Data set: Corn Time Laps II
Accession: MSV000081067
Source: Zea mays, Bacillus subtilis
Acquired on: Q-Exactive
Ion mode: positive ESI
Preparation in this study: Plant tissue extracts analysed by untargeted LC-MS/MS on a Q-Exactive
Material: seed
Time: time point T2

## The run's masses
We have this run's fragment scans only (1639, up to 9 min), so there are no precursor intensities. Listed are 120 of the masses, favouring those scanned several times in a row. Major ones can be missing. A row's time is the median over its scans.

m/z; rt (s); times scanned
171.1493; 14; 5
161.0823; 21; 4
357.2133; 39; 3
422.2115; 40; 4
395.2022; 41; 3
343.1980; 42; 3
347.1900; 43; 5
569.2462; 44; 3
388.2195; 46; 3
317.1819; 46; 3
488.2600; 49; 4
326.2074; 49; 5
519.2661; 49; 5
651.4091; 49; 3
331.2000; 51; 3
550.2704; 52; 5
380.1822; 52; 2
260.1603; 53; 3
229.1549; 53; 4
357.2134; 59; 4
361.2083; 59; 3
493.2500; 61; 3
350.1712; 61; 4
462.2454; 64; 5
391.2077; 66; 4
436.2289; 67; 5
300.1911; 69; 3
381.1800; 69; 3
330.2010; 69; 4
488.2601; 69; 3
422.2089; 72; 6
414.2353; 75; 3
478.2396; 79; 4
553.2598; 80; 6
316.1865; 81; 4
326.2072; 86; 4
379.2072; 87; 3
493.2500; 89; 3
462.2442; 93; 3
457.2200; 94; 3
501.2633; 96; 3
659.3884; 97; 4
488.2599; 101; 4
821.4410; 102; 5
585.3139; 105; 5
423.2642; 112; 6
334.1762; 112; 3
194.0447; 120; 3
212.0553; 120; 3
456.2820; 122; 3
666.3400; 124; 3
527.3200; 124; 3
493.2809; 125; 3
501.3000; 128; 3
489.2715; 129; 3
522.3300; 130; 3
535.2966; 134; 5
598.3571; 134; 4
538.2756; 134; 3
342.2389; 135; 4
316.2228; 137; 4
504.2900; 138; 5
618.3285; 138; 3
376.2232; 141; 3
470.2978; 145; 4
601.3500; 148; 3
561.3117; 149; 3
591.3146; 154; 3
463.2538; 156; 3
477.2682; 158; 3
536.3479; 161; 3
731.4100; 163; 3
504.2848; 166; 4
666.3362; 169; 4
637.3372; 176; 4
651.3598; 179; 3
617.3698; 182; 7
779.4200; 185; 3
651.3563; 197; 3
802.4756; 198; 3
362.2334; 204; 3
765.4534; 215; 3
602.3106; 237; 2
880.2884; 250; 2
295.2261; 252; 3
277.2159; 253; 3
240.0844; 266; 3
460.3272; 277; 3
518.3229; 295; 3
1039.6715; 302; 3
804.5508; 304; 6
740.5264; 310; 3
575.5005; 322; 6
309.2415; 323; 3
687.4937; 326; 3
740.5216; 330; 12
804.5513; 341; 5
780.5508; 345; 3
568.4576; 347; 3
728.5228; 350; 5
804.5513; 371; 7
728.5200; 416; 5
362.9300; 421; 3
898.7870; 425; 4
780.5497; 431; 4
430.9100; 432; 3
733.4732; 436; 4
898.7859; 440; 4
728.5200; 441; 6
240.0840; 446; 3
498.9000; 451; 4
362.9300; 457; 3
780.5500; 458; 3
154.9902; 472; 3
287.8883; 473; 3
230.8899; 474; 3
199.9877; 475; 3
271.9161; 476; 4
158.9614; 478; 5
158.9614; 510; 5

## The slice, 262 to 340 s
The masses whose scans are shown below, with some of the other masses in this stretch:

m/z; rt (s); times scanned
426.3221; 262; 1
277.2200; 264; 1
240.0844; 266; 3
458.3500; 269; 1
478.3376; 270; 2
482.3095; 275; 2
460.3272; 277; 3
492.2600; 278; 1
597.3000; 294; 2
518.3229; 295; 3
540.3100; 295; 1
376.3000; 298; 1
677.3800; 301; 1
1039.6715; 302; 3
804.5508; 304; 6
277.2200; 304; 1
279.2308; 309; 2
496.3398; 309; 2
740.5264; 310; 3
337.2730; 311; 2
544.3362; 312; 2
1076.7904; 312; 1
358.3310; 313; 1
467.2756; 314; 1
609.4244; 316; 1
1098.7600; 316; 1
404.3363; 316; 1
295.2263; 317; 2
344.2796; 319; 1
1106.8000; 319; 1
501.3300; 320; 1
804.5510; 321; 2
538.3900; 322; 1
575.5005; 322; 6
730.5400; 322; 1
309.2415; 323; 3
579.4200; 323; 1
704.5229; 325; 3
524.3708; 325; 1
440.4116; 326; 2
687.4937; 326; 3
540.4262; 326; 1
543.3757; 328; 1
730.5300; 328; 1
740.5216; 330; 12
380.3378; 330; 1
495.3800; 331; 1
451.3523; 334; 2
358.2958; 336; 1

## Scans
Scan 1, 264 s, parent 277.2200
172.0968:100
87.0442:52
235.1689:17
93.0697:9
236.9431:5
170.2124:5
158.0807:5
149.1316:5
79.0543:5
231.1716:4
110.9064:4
No formula scored well. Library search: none.

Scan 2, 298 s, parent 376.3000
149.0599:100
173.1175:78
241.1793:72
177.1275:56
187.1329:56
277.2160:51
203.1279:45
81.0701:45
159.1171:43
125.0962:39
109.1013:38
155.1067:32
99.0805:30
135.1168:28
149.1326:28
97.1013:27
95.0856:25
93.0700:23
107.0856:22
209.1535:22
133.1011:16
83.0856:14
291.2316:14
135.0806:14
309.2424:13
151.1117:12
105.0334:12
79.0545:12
Fragments with one fitting formula: 159.1171 C12H15+, 149.1326 C11H17+, 135.1168 C10H15+, 133.1011 C10H13+, 109.1013 C8H13+, 107.0856 C8H11+, 97.1013 C7H13+, 95.0856 C7H11+, 93.0700 C7H9+, 83.0856 C6H11+, 81.0701 C6H9+, 79.0545 C6H7+. No formula scored well. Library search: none.

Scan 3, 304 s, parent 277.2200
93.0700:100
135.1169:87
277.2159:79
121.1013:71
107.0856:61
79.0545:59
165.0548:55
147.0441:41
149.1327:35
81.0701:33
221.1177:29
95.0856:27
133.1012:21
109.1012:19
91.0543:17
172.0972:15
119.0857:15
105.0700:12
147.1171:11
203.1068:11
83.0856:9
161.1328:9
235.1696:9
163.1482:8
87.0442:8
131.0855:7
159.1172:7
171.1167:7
No formula scored well. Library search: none.

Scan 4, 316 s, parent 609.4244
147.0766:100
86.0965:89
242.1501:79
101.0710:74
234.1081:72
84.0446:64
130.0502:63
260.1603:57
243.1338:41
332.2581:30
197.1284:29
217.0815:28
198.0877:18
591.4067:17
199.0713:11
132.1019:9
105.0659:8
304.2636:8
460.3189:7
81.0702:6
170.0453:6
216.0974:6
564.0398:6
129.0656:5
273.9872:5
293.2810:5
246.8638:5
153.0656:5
Ion C32H57N4O7+, likely [M+H]+ of C32H56N4O7; structure open. (p = 0.76).
Assigned peaks:
332.2581 C21H34NO2+
304.2636 C20H34NO+
260.1603 C11H22N3O4+
243.1338 C11H19N2O4+
242.1501 C11H20N3O3+
234.1081 C8H16N3O5+
217.0815 C8H13N2O5+
216.0974 C8H14N3O4+
199.0713 C8H11N2O4+
198.0877 C8H12N3O3+
197.1284 C10H17N2O2+
170.0453 C7H8NO4+
153.0656 C7H9N2O2+
147.0766 C5H11N2O3+
132.1019 C6H14NO2+
130.0502 C5H8NO3+
129.0656 C5H9N2O2+
105.0659 C3H9N2O2+
101.0710 C4H9N2O+
86.0965 C5H12N+
84.0446 C4H6NO+
81.0702 C6H9+

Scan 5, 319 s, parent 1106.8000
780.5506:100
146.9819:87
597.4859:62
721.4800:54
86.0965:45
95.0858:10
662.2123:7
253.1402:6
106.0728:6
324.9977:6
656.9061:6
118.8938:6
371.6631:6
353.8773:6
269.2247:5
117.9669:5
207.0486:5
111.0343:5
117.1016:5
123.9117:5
Fragments with one fitting formula: 117.1016 C5H13N2O+, 95.0858 C7H11+, 86.0965 C5H12N+. Commonly read as 86.0965 (leucine or isoleucine immonium), though other structures fit. No formula scored well. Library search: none.

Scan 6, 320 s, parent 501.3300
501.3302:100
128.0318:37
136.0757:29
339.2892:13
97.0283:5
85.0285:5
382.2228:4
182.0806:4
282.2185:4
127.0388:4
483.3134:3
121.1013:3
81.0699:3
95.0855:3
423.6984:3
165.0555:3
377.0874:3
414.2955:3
Fragments with one fitting formula: 121.1013 C9H13+, 95.0855 C7H11+, 85.0285 C4H5O2+, 81.0699 C6H9+. No formula scored well. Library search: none.

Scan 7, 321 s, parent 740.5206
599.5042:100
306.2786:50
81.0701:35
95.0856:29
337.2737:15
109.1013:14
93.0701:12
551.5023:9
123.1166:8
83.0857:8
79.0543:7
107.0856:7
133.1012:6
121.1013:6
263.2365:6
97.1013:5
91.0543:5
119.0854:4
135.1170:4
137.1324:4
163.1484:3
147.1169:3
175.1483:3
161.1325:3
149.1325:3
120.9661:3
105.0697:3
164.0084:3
[M+H]+ of PE 36:4, C41H74NO8P (rule-based lipid annotation). Only the total of carbons and double bonds is known.
Assigned peaks:
599.5042 C39H67O4+
551.5023 C35H67O4+
337.2737 C21H37O3+
306.2786 C20H36NO+
263.2365 C18H31O+
135.1170 C10H15+
133.1012 C10H13+
123.1166 C9H15+
121.1013 C9H13+
119.0854 C9H11+
109.1013 C8H13+
107.0856 C8H11+
97.1013 C7H13+
95.0856 C7H11+
93.0701 C7H9+
91.0543 C7H7+
83.0857 C6H11+
81.0701 C6H9+
79.0543 C6H7+

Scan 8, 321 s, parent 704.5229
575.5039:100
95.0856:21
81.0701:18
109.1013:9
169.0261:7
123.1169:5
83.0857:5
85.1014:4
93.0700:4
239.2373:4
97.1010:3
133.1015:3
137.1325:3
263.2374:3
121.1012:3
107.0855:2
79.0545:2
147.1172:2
Composition C38H75NO8P+; not identified further. (p = 1.00).
Assigned peaks:
575.5039 C37H67O4+
169.0261 C4H10O5P+
123.1169 C9H15+
109.1013 C8H13+
95.0856 C7H11+
93.0700 C7H9+
85.1014 C6H13+
83.0857 C6H11+
81.0701 C6H9+

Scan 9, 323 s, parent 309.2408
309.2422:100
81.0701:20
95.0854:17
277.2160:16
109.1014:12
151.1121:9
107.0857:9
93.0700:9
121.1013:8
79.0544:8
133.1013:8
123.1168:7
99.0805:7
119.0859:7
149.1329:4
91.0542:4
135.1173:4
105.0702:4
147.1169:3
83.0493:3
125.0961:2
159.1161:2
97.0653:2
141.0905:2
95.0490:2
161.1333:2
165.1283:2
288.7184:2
Composition C19H33O3+; not identified further. (p = 1.00).
Assigned peaks:
309.2422 C19H33O3+ precursor
277.2160 C18H29O2+
165.1283 C11H17O+
161.1333 C12H17+
159.1161 C12H15+
151.1121 C10H15O+
149.1329 C11H17+
147.1169 C11H15+
141.0905 C8H13O2+
135.1173 C10H15+
133.1013 C10H13+
125.0961 C8H13O+
123.1168 C9H15+
121.1013 C9H13+
119.0859 C9H11+
109.1014 C8H13+
107.0857 C8H11+
105.0702 C8H9+
99.0805 C6H11O+
97.0653 C6H9O+
95.0854 C7H11+
95.0490 C6H7O+
93.0700 C7H9+
91.0542 C7H7+
83.0493 C5H7O+
81.0701 C6H9+
79.0544 C6H7+

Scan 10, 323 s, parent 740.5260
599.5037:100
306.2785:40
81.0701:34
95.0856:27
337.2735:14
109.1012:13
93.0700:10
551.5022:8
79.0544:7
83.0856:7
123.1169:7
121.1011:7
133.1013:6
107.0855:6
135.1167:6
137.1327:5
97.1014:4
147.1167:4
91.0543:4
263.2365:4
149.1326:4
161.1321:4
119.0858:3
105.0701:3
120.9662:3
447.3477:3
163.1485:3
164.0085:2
Level 3: PE 36:4 | C41H74NO8P | [M+H]+.
Assigned peaks:
599.5037 C39H67O4+
551.5022 C35H67O4+
337.2735 C21H37O3+
306.2785 C20H36NO+
263.2365 C18H31O+
147.1167 C11H15+
137.1327 C10H17+
135.1167 C10H15+
133.1013 C10H13+
123.1169 C9H15+
121.1011 C9H13+
109.1012 C8H13+
107.0855 C8H11+
97.1014 C7H13+
95.0856 C7H11+
93.0700 C7H9+
91.0543 C7H7+
83.0856 C6H11+
81.0701 C6H9+
79.0544 C6H7+

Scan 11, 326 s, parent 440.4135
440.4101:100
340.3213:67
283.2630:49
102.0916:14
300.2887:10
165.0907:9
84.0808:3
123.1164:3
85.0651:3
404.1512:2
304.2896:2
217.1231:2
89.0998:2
Ion C27H54NO3+, likely [M+H]+ of C27H53NO3; structure open. (p = 0.96). Likely class: Fatty Acyls.
Assigned peaks:
440.4101 C27H54NO3+ precursor
340.3213 C21H42NO2+
300.2887 C18H38NO2+
283.2630 C18H35O2+
165.0907 C10H13O2+
123.1164 C9H15+
102.0916 C5H12NO+
84.0808 C5H10N+
Ranked candidates for C27H53NO3 [M+H]+:
CCCCCCCCCCCCCCCC(=O)OCCN1C(C)(C)CC(O)CC1(C)C (in silico), p=0.20
none of these, p=0.80

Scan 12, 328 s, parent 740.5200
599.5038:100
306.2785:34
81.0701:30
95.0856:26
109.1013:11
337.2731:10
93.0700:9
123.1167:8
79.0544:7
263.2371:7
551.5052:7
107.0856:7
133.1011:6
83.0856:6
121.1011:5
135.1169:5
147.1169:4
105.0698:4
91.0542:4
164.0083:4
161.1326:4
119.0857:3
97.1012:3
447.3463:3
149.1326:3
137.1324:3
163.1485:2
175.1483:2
Lipid: PE 36:4 (C41H74NO8P, [M+H]+). Only the total of carbons and double bonds is known.
Assigned peaks:
599.5038 C39H67O4+
551.5052 C35H67O4+
337.2731 C21H37O3+
306.2785 C20H36NO+
263.2371 C18H31O+
147.1169 C11H15+
135.1169 C10H15+
133.1011 C10H13+
123.1167 C9H15+
121.1011 C9H13+
109.1013 C8H13+
107.0856 C8H11+
105.0698 C8H9+
95.0856 C7H11+
93.0700 C7H9+
91.0542 C7H7+
83.0856 C6H11+
81.0701 C6H9+
79.0544 C6H7+

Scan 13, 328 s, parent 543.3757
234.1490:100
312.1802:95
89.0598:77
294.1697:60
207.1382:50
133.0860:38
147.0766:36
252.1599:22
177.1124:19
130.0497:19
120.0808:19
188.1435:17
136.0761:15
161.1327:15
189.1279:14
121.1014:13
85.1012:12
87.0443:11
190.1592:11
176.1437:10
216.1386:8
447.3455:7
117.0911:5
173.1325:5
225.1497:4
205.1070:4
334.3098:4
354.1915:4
Fragments with one fitting formula: 161.1327 C12H17+, 130.0497 C5H8NO3+, 121.1014 C9H13+, 120.0808 C8H10N+, 89.0598 C4H9O2+, 87.0443 C4H7O2+, 85.1012 C6H13+. Commonly read as 120.0808 (phenylalanine immonium), 89.0598 (polyethylene glycol unit), though other structures fit. No formula scored well. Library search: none.

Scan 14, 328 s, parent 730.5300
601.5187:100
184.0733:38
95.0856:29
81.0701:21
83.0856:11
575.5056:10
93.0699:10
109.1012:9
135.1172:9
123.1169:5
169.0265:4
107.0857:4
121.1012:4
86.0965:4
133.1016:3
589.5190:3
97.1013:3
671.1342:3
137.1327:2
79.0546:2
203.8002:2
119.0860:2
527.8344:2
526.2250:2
Fragments with one fitting formula: 135.1172 C10H15+, 109.1012 C8H13+, 95.0856 C7H11+, 93.0699 C7H9+, 83.0856 C6H11+, 81.0701 C6H9+. No formula scored well. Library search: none.

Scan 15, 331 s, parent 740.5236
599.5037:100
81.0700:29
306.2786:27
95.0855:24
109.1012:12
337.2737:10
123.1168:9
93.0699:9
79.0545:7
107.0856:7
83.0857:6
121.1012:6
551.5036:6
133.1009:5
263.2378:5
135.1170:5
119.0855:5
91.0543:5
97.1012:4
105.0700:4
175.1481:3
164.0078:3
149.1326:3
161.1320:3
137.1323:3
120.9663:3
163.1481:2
phosphatidylethanolamine; PE 36:4; C41H74NO8P; [M+H]+.
Assigned peaks:
599.5037 C39H67O4+
551.5036 C35H67O4+
337.2737 C21H37O3+
306.2786 C20H36NO+
263.2378 C18H31O+
135.1170 C10H15+
133.1009 C10H13+
123.1168 C9H15+
121.1012 C9H13+
119.0855 C9H11+
109.1012 C8H13+
107.0856 C8H11+
95.0855 C7H11+
93.0699 C7H9+
91.0543 C7H7+
83.0857 C6H11+
81.0700 C6H9+
79.0545 C6H7+

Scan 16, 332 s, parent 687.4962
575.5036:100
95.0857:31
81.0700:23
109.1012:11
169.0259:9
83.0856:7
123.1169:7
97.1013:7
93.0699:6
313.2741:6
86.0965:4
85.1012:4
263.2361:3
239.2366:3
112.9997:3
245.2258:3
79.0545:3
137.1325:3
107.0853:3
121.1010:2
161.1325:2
Ion C38H72O8P+, likely [M+H]+ of C38H71O8P; structure open. (p = 1.00).
Assigned peaks:
575.5036 C37H67O4+
313.2741 C19H37O3+
169.0259 C4H10O5P+
123.1169 C9H15+
109.1012 C8H13+
97.1013 C7H13+
95.0857 C7H11+
93.0699 C7H9+
83.0856 C6H11+
81.0700 C6H9+

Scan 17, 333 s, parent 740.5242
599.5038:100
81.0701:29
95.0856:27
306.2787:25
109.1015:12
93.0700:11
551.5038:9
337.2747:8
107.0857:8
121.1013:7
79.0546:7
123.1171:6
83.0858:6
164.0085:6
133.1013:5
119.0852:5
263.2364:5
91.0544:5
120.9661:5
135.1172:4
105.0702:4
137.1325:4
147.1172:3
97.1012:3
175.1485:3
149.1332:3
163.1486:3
Fragments are those of a phosphatidylethanolamine. Mass fits PE 36:4, C41H74NO8P, as [M+H]+.
Assigned peaks:
599.5038 C39H67O4+
551.5038 C35H67O4+
337.2747 C21H37O3+
306.2787 C20H36NO+
263.2364 C18H31O+
135.1172 C10H15+
133.1013 C10H13+
123.1171 C9H15+
121.1013 C9H13+
119.0852 C9H11+
109.1015 C8H13+
107.0857 C8H11+
95.0856 C7H11+
93.0700 C7H9+
91.0544 C7H7+
83.0858 C6H11+
81.0701 C6H9+
79.0546 C6H7+

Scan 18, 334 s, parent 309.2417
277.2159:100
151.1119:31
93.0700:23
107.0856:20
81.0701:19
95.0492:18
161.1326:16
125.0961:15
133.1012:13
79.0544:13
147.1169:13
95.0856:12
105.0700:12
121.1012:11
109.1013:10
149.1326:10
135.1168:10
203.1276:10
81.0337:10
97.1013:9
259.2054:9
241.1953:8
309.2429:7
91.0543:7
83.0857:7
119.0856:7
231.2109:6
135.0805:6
Composition C19H33O3+; not identified further. (p = 1.00).
Assigned peaks:
309.2429 C19H33O3+ precursor
277.2159 C18H29O2+
259.2054 C18H27O+
241.1953 C18H25+
231.2109 C17H27+
161.1326 C12H17+
151.1119 C10H15O+
149.1326 C11H17+
147.1169 C11H15+
135.1168 C10H15+
135.0805 C9H11O+
133.1012 C10H13+
125.0961 C8H13O+
121.1012 C9H13+
119.0856 C9H11+
109.1013 C8H13+
107.0856 C8H11+
105.0700 C8H9+
97.1013 C7H13+
95.0856 C7H11+
95.0492 C6H7O+
93.0700 C7H9+
91.0543 C7H7+
83.0857 C6H11+
81.0701 C6H9+
81.0337 C5H5O+
79.0544 C6H7+

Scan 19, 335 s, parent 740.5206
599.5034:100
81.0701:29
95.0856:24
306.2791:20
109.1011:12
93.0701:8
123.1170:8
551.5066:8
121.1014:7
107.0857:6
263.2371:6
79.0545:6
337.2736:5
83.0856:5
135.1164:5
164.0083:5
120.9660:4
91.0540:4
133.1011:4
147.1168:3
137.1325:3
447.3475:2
phosphatidylethanolamine; PE 36:4; C41H74NO8P; [M+H]+.
Assigned peaks:
599.5034 C39H67O4+
337.2736 C21H37O3+
306.2791 C20H36NO+
263.2371 C18H31O+
135.1164 C10H15+
123.1170 C9H15+
121.1014 C9H13+
109.1011 C8H13+
107.0857 C8H11+
95.0856 C7H11+
93.0701 C7H9+
91.0540 C7H7+
83.0856 C6H11+
81.0701 C6H9+
79.0545 C6H7+

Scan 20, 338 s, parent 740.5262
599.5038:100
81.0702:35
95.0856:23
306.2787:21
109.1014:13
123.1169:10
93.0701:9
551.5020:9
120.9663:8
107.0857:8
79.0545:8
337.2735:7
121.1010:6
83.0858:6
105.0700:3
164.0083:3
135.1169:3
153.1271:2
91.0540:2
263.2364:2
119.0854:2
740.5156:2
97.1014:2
Fragments are those of a phosphatidylethanolamine. Mass fits PE 36:4, C41H74NO8P, as [M+H]+. Sum composition; the individual chains are not resolved.
Assigned peaks:
740.5156 C41H75NO8P+ precursor
599.5038 C39H67O4+
551.5020 C35H67O4+
337.2735 C21H37O3+
306.2787 C20H36NO+
123.1169 C9H15+
121.1010 C9H13+
109.1014 C8H13+
107.0857 C8H11+
95.0856 C7H11+
93.0701 C7H9+
83.0858 C6H11+
81.0702 C6H9+
79.0545 C6H7+

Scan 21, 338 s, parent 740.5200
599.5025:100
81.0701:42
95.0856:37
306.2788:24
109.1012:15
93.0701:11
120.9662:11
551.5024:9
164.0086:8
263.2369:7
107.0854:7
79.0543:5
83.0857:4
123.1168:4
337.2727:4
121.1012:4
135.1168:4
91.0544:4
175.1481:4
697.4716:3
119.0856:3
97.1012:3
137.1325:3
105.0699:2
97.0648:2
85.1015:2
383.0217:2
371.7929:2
Fragments are those of a phosphatidylethanolamine. Mass fits PE 36:4, C41H74NO8P, as [M+H]+. Sum composition; the individual chains are not resolved.
Assigned peaks:
599.5025 C39H67O4+
551.5024 C35H67O4+
337.2727 C21H37O3+
306.2788 C20H36NO+
263.2369 C18H31O+
123.1168 C9H15+
109.1012 C8H13+
107.0854 C8H11+
95.0856 C7H11+
93.0701 C7H9+
83.0857 C6H11+
81.0701 C6H9+
79.0543 C6H7+

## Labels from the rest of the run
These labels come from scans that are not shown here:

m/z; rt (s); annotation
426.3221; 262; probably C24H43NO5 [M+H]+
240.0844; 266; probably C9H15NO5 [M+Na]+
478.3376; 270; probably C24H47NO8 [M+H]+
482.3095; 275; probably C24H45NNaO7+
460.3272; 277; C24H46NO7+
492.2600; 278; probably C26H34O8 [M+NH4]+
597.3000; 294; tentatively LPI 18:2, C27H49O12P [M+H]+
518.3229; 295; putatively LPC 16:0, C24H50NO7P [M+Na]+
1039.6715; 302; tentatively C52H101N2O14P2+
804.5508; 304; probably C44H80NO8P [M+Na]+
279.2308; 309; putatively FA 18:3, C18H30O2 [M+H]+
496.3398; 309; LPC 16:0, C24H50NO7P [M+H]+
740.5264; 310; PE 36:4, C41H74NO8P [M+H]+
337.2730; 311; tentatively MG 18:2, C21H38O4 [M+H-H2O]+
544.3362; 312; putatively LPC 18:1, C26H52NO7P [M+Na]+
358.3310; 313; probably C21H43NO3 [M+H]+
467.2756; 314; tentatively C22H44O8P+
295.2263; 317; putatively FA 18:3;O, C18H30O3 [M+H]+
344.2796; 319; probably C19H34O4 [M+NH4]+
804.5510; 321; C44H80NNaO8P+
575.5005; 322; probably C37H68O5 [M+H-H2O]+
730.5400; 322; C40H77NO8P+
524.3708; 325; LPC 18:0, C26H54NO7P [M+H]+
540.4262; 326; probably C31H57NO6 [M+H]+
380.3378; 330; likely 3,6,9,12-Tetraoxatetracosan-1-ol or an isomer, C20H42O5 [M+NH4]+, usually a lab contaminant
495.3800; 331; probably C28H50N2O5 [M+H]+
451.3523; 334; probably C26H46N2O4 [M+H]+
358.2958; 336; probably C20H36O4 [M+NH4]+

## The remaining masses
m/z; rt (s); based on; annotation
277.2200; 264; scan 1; unknown
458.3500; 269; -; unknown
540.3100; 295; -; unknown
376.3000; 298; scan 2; unknown
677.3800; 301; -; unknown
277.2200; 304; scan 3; unknown
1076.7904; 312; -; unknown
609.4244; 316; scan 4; probably C32H56N4O7 [M+H]+
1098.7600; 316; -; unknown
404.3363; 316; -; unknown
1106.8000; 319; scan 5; unknown
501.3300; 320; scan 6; unknown
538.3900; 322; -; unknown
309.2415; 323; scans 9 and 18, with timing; probably [M+H-H2O]+ of the molecule that gives 344.2796 (C19H34O4)
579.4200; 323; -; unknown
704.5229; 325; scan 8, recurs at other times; C38H75NO8P+ (perhaps background, or a peak's tail)
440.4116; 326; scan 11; probably C27H53NO3 [M+H]+
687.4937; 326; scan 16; probably C38H71O8P [M+H]+
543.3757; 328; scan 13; unknown
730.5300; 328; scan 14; unknown
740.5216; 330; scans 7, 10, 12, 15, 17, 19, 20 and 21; PE 36:4, C41H74NO8P [M+H]+

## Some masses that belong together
- At 319 s, 2 masses probably come from one molecule, C19H34O4: 344.2796 [M+NH4]+ and 309.2415 [M+H-H2O]+.